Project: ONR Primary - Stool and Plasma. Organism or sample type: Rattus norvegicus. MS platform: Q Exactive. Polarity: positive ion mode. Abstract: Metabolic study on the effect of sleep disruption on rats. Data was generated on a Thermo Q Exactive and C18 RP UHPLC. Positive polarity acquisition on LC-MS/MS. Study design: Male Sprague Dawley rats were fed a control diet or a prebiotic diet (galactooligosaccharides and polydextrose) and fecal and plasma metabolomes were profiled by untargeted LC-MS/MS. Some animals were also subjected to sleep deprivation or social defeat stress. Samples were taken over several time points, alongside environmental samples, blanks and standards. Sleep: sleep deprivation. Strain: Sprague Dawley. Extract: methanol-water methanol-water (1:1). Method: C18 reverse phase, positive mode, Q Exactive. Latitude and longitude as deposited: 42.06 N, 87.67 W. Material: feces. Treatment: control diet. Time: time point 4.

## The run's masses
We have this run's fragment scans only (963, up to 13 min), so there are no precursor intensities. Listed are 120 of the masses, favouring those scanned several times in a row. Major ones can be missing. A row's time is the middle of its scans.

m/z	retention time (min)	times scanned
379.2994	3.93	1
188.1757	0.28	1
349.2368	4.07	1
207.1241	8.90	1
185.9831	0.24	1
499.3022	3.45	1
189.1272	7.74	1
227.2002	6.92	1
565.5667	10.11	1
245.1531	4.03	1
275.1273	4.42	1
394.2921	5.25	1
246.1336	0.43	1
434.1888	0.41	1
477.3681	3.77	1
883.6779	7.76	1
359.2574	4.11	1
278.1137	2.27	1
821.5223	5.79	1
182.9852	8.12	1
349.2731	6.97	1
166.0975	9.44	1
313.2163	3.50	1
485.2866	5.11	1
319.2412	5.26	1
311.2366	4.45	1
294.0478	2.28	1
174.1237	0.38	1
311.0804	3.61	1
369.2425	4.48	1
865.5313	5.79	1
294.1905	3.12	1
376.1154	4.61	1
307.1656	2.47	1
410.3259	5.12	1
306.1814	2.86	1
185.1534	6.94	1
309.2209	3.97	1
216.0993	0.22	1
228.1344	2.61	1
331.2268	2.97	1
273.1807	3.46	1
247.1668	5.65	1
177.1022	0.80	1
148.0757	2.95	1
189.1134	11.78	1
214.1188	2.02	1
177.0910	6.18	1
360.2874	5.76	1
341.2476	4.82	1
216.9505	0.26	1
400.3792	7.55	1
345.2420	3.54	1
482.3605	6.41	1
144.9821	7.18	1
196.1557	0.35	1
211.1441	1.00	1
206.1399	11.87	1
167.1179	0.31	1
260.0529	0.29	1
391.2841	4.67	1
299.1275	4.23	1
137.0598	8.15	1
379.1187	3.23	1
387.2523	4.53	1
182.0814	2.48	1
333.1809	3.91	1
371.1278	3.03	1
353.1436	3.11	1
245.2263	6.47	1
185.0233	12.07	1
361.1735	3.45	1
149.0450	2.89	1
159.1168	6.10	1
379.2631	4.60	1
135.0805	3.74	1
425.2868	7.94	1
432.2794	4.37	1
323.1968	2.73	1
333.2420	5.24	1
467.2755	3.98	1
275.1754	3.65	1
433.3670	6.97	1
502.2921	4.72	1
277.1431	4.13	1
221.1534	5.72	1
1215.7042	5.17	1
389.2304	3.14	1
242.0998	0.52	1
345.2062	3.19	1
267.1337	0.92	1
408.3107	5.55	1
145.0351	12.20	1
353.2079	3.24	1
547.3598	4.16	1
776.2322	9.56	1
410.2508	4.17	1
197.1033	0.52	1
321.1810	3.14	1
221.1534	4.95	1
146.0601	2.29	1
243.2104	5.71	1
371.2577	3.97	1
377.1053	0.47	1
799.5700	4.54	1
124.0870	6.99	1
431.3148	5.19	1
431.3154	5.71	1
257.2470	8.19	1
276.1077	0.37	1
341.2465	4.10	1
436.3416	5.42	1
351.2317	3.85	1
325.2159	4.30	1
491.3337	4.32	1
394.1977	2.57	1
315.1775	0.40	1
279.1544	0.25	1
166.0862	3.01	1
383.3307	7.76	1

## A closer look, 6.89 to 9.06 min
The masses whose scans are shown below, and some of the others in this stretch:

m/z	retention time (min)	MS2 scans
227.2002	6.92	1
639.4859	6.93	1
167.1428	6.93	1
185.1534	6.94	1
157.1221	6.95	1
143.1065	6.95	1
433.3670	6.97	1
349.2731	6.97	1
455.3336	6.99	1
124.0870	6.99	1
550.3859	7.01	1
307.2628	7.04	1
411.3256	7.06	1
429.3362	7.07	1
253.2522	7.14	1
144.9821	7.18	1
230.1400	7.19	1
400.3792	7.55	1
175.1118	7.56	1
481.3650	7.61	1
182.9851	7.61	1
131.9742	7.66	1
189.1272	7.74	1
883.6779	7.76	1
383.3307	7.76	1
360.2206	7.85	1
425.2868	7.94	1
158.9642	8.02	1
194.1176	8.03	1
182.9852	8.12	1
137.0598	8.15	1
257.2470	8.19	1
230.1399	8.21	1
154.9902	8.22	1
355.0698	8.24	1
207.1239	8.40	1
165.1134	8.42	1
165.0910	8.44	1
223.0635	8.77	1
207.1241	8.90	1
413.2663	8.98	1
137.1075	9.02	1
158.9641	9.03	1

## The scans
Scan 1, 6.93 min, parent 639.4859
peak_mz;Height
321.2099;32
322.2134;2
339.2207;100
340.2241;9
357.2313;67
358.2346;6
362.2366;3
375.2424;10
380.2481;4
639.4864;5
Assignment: Tentative formulas, best first: C36H68N2O5P+, score 0.09.

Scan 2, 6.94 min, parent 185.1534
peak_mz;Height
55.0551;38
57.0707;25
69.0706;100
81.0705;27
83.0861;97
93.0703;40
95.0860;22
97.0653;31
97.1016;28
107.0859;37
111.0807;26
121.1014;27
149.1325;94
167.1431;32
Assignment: [M+H]+ of C11H20O2; probably delta-Undecalactone, CCCCCCC1CCCC(=O)O1 or a near isomer.
Chance of each structure:
delta-Undecalactone, CCCCCCC1CCCC(=O)O1 as [M+H]+, p=0.31
11-hydroxyundecanoic acid, O=C(O)CCCCCCCCCCO as [M+H-H2O]+, p=0.06
CCCCCCC1(C)CCC(=O)O1 as [M+H]+, p=0.04
not listed, p=0.59
Peak assignments:
55.0551 C4H7+
57.0707 C4H9+
69.0706 C5H9+
81.0705 C6H9+
83.0861 C6H11+
93.0703 C7H9+
95.0860 C7H11+
97.0653 C6H9O+
97.1016 C7H13+
107.0859 C8H11+
111.0807 C7H11O+
121.1014 C9H13+
149.1325 C11H17+
167.1431 C11H19O+

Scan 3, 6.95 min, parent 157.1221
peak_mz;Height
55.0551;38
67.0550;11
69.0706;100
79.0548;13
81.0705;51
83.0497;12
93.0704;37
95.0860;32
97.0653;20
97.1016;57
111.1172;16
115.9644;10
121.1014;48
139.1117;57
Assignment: Tentatively Delta-nonalactone, CCCCC1CCCC(=O)O1 or a related isomer (C9H16O2, [M+H]+). Class: Lactones.
Chance of each structure for C9H16O2 [M+H]+:
Delta-nonalactone, CCCCC1CCCC(=O)O1, p=0.28
-Nonanolactone, CCCCCC1CCC(=O)O1, p=0.14
3-Methyl-4-octanolide, CCCCC1OC(=O)CC1C, p=0.05
4-Hydroxynonenal, CCCCCC(O)C=CC=O, p=0.03
not listed, p=0.50
Peak assignments:
55.0551 C4H7+
67.0550 C5H7+
69.0706 C5H9+
79.0548 C6H7+
81.0705 C6H9+
83.0497 C5H7O+
93.0704 C7H9+
95.0860 C7H11+
97.0653 C6H9O+
97.1016 C7H13+
111.1172 C8H15+
121.1014 C9H13+
139.1117 C9H15O+

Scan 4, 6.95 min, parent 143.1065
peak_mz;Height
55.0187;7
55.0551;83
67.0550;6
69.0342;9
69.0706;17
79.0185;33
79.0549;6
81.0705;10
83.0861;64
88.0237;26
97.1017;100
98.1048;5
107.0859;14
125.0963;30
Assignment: C8H15O2+; most likely C8H14O2 as [M+H]+. No structure assigned.
Peak assignments:
55.0187 C3H3O+
55.0551 C4H7+
67.0550 C5H7+
69.0342 C4H5O+
69.0706 C5H9+
79.0549 C6H7+
81.0705 C6H9+
83.0861 C6H11+
97.1017 C7H13+
107.0859 C8H11+
125.0963 C8H13O+

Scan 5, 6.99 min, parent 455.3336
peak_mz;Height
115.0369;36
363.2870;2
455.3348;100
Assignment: C24H48NaO6+; most likely C24H48O6 as [M+Na]+. No structure assigned.
Peak assignments:
115.0369 C3H8NaO3+
363.2870 C21H40NaO3+
455.3348 C24H48NaO6+ precursor

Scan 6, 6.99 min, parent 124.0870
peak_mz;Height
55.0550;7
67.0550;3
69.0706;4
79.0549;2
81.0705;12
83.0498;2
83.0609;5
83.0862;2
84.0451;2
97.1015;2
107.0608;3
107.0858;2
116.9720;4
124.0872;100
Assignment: The ion is C6H10N3+.

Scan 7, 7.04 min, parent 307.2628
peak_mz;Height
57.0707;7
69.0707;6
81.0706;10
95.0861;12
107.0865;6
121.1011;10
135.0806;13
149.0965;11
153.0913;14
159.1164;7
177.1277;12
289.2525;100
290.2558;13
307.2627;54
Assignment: C20H35O2+; most likely C20H34O2 as [M+H]+. No structure assigned.
Peak assignments:
57.0707 C4H9+
69.0707 C5H9+
81.0706 C6H9+
95.0861 C7H11+
107.0865 C8H11+
121.1011 C9H13+
135.0806 C9H11O+
149.0965 C10H13O+
153.0913 C9H13O2+
159.1164 C12H15+
177.1277 C12H17O+
289.2525 C20H33O+
307.2627 C20H35O2+ precursor

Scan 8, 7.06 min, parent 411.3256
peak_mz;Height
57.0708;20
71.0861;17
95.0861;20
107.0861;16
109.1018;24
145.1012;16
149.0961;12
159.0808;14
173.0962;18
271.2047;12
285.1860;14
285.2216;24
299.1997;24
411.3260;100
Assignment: The ion is C28H43O2+.
Peak assignments:
57.0708 C4H9+
71.0861 C5H11+
95.0861 C7H11+
107.0861 C8H11+
109.1018 C8H13+
145.1012 C11H13+
149.0961 C10H13O+
159.0808 C11H11O+
173.0962 C12H13O+
285.1860 C19H25O2+
285.2216 C20H29O+
411.3260 C28H43O2+ precursor

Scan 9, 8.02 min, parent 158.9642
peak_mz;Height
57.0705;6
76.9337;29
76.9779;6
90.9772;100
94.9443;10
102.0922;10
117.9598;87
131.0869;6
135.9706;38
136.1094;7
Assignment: Likely salt cluster ion.

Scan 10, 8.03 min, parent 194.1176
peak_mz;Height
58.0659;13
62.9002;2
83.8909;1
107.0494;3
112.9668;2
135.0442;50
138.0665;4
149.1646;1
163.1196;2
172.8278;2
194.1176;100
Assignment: Tentatively (4-carboxyphenyl)methyl-trimethylazanium, C[N+](C)(C)Cc1ccc(C(=O)O)cc1 (C11H16NO2, [M]+).
Chance of each structure for C11H16NO2 [M]+:
(4-carboxyphenyl)methyl-trimethylazanium, C[N+](C)(C)Cc1ccc(C(=O)O)cc1, p=0.57
(3-carboxyphenyl)methyl-trimethylazanium, C[N+](C)(C)Cc1cccc(C(=O)O)c1, p=0.06
not listed, p=0.37
Peak assignments:
58.0659 C3H8N+
107.0494 C7H7O+
135.0442 C8H7O2+
194.1176 C11H16NO2+ precursor

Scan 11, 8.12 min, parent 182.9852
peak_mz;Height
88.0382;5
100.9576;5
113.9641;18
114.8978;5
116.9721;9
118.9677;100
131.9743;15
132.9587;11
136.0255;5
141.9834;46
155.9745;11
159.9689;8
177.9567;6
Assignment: Likely inorganic or metal-containing ion.

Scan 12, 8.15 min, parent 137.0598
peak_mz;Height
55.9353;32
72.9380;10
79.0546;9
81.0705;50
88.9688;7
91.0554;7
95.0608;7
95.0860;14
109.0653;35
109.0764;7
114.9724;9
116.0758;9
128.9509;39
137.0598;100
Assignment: The ion is C8H9O2+.

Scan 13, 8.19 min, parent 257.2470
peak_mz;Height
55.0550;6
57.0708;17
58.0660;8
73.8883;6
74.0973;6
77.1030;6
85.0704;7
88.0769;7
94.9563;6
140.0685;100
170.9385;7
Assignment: The ion is C16H33O2+. A better scan would help confirm this. Some main peaks are unassigned, so the spectrum may be mixed.

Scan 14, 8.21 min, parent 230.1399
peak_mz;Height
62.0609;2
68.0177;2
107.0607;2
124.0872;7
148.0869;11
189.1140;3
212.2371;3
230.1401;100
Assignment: Ion formula probably C12H16N5+.
Peak assignments:
107.0607 C6H7N2+
124.0872 C6H10N3+
148.0869 C8H10N3+
189.1140 C10H13N4+
230.1401 C12H16N5+ precursor

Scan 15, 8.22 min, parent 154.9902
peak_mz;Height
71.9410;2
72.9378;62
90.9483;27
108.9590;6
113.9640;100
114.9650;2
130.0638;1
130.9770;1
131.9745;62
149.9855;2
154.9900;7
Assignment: Likely inorganic or metal-containing ion.

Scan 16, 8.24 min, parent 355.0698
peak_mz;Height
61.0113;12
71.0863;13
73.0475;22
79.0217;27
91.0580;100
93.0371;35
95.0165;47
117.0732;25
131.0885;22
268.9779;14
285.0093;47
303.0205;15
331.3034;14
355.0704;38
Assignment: Likely siloxane background ion. A better scan would help confirm this.

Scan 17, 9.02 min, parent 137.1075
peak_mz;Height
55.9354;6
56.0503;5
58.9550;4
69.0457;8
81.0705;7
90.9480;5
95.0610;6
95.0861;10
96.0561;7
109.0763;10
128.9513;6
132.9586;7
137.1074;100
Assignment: C8H13N2+; most likely C8H12N2 as [M+H]+. No structure assigned.
Peak assignments:
56.0503 C3H6N+
69.0457 C3H5N2+
81.0705 C6H9+
95.0610 C5H7N2+
95.0861 C7H11+
109.0763 C6H9N2+
137.1074 C8H13N2+ precursor

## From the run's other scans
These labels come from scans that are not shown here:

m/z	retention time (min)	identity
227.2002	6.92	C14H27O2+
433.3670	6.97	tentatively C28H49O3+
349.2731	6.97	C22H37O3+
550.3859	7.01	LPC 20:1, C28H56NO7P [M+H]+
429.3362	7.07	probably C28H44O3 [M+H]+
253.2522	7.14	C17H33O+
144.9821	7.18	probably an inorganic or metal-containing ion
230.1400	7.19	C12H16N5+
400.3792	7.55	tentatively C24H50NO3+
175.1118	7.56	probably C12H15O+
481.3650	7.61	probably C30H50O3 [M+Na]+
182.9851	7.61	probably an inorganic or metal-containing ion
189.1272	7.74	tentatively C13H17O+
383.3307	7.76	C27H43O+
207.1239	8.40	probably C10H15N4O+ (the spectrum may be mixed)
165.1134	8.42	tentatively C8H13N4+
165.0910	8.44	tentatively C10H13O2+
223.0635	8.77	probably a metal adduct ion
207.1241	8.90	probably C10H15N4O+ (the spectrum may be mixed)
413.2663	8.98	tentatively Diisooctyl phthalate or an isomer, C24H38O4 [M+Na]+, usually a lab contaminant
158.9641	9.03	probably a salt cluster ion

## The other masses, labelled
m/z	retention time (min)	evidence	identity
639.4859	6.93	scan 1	unknown
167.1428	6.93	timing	probably [M+H-H2O]+ of the molecule that gives 185.1534 (likely delta-Undecalactone or an isomer)
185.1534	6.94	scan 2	likely delta-Undecalactone or an isomer, C11H20O2 [M+H]+
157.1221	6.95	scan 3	tentatively Delta-nonalactone or an isomer, C9H16O2 [M+H]+
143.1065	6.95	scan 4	probably C8H14O2 [M+H]+
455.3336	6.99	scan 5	probably C24H48O6 [M+Na]+
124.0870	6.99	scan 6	probably C6H10N3+
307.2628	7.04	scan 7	probably C20H34O2 [M+H]+
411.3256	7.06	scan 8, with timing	probably [M+H-H2O]+ of the molecule that gives 429.3362 (C28H44O3)
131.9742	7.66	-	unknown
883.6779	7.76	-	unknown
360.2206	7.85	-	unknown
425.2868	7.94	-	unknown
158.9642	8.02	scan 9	probably a salt cluster ion
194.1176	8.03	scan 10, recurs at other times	tentatively (4-carboxyphenyl)methyl-trimethylazanium, C11H16NO2 [M]+, usually a lab contaminant (perhaps background, or a peak's tail)
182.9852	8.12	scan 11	probably an inorganic or metal-containing ion
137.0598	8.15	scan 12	probably C8H9O2+
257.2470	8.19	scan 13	probably C16H33O2+ (the spectrum may be mixed)
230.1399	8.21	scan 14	tentatively C12H16N5+
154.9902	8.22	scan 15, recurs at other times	probably an inorganic or metal-containing ion (perhaps background, or a peak's tail)
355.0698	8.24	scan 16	probably a siloxane background ion
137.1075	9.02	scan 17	probably C8H12N2 [M+H]+

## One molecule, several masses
- At 6.94 min, 2 masses probably come from one molecule, likely delta-Undecalactone or an isomer (C11H20O2): 185.1534 [M+H]+ and 167.1428 [M+H-H2O]+.
- At 7.07 min, 2 masses probably come from one molecule, C28H44O3: 429.3362 [M+H]+ and 411.3256 [M+H-H2O]+.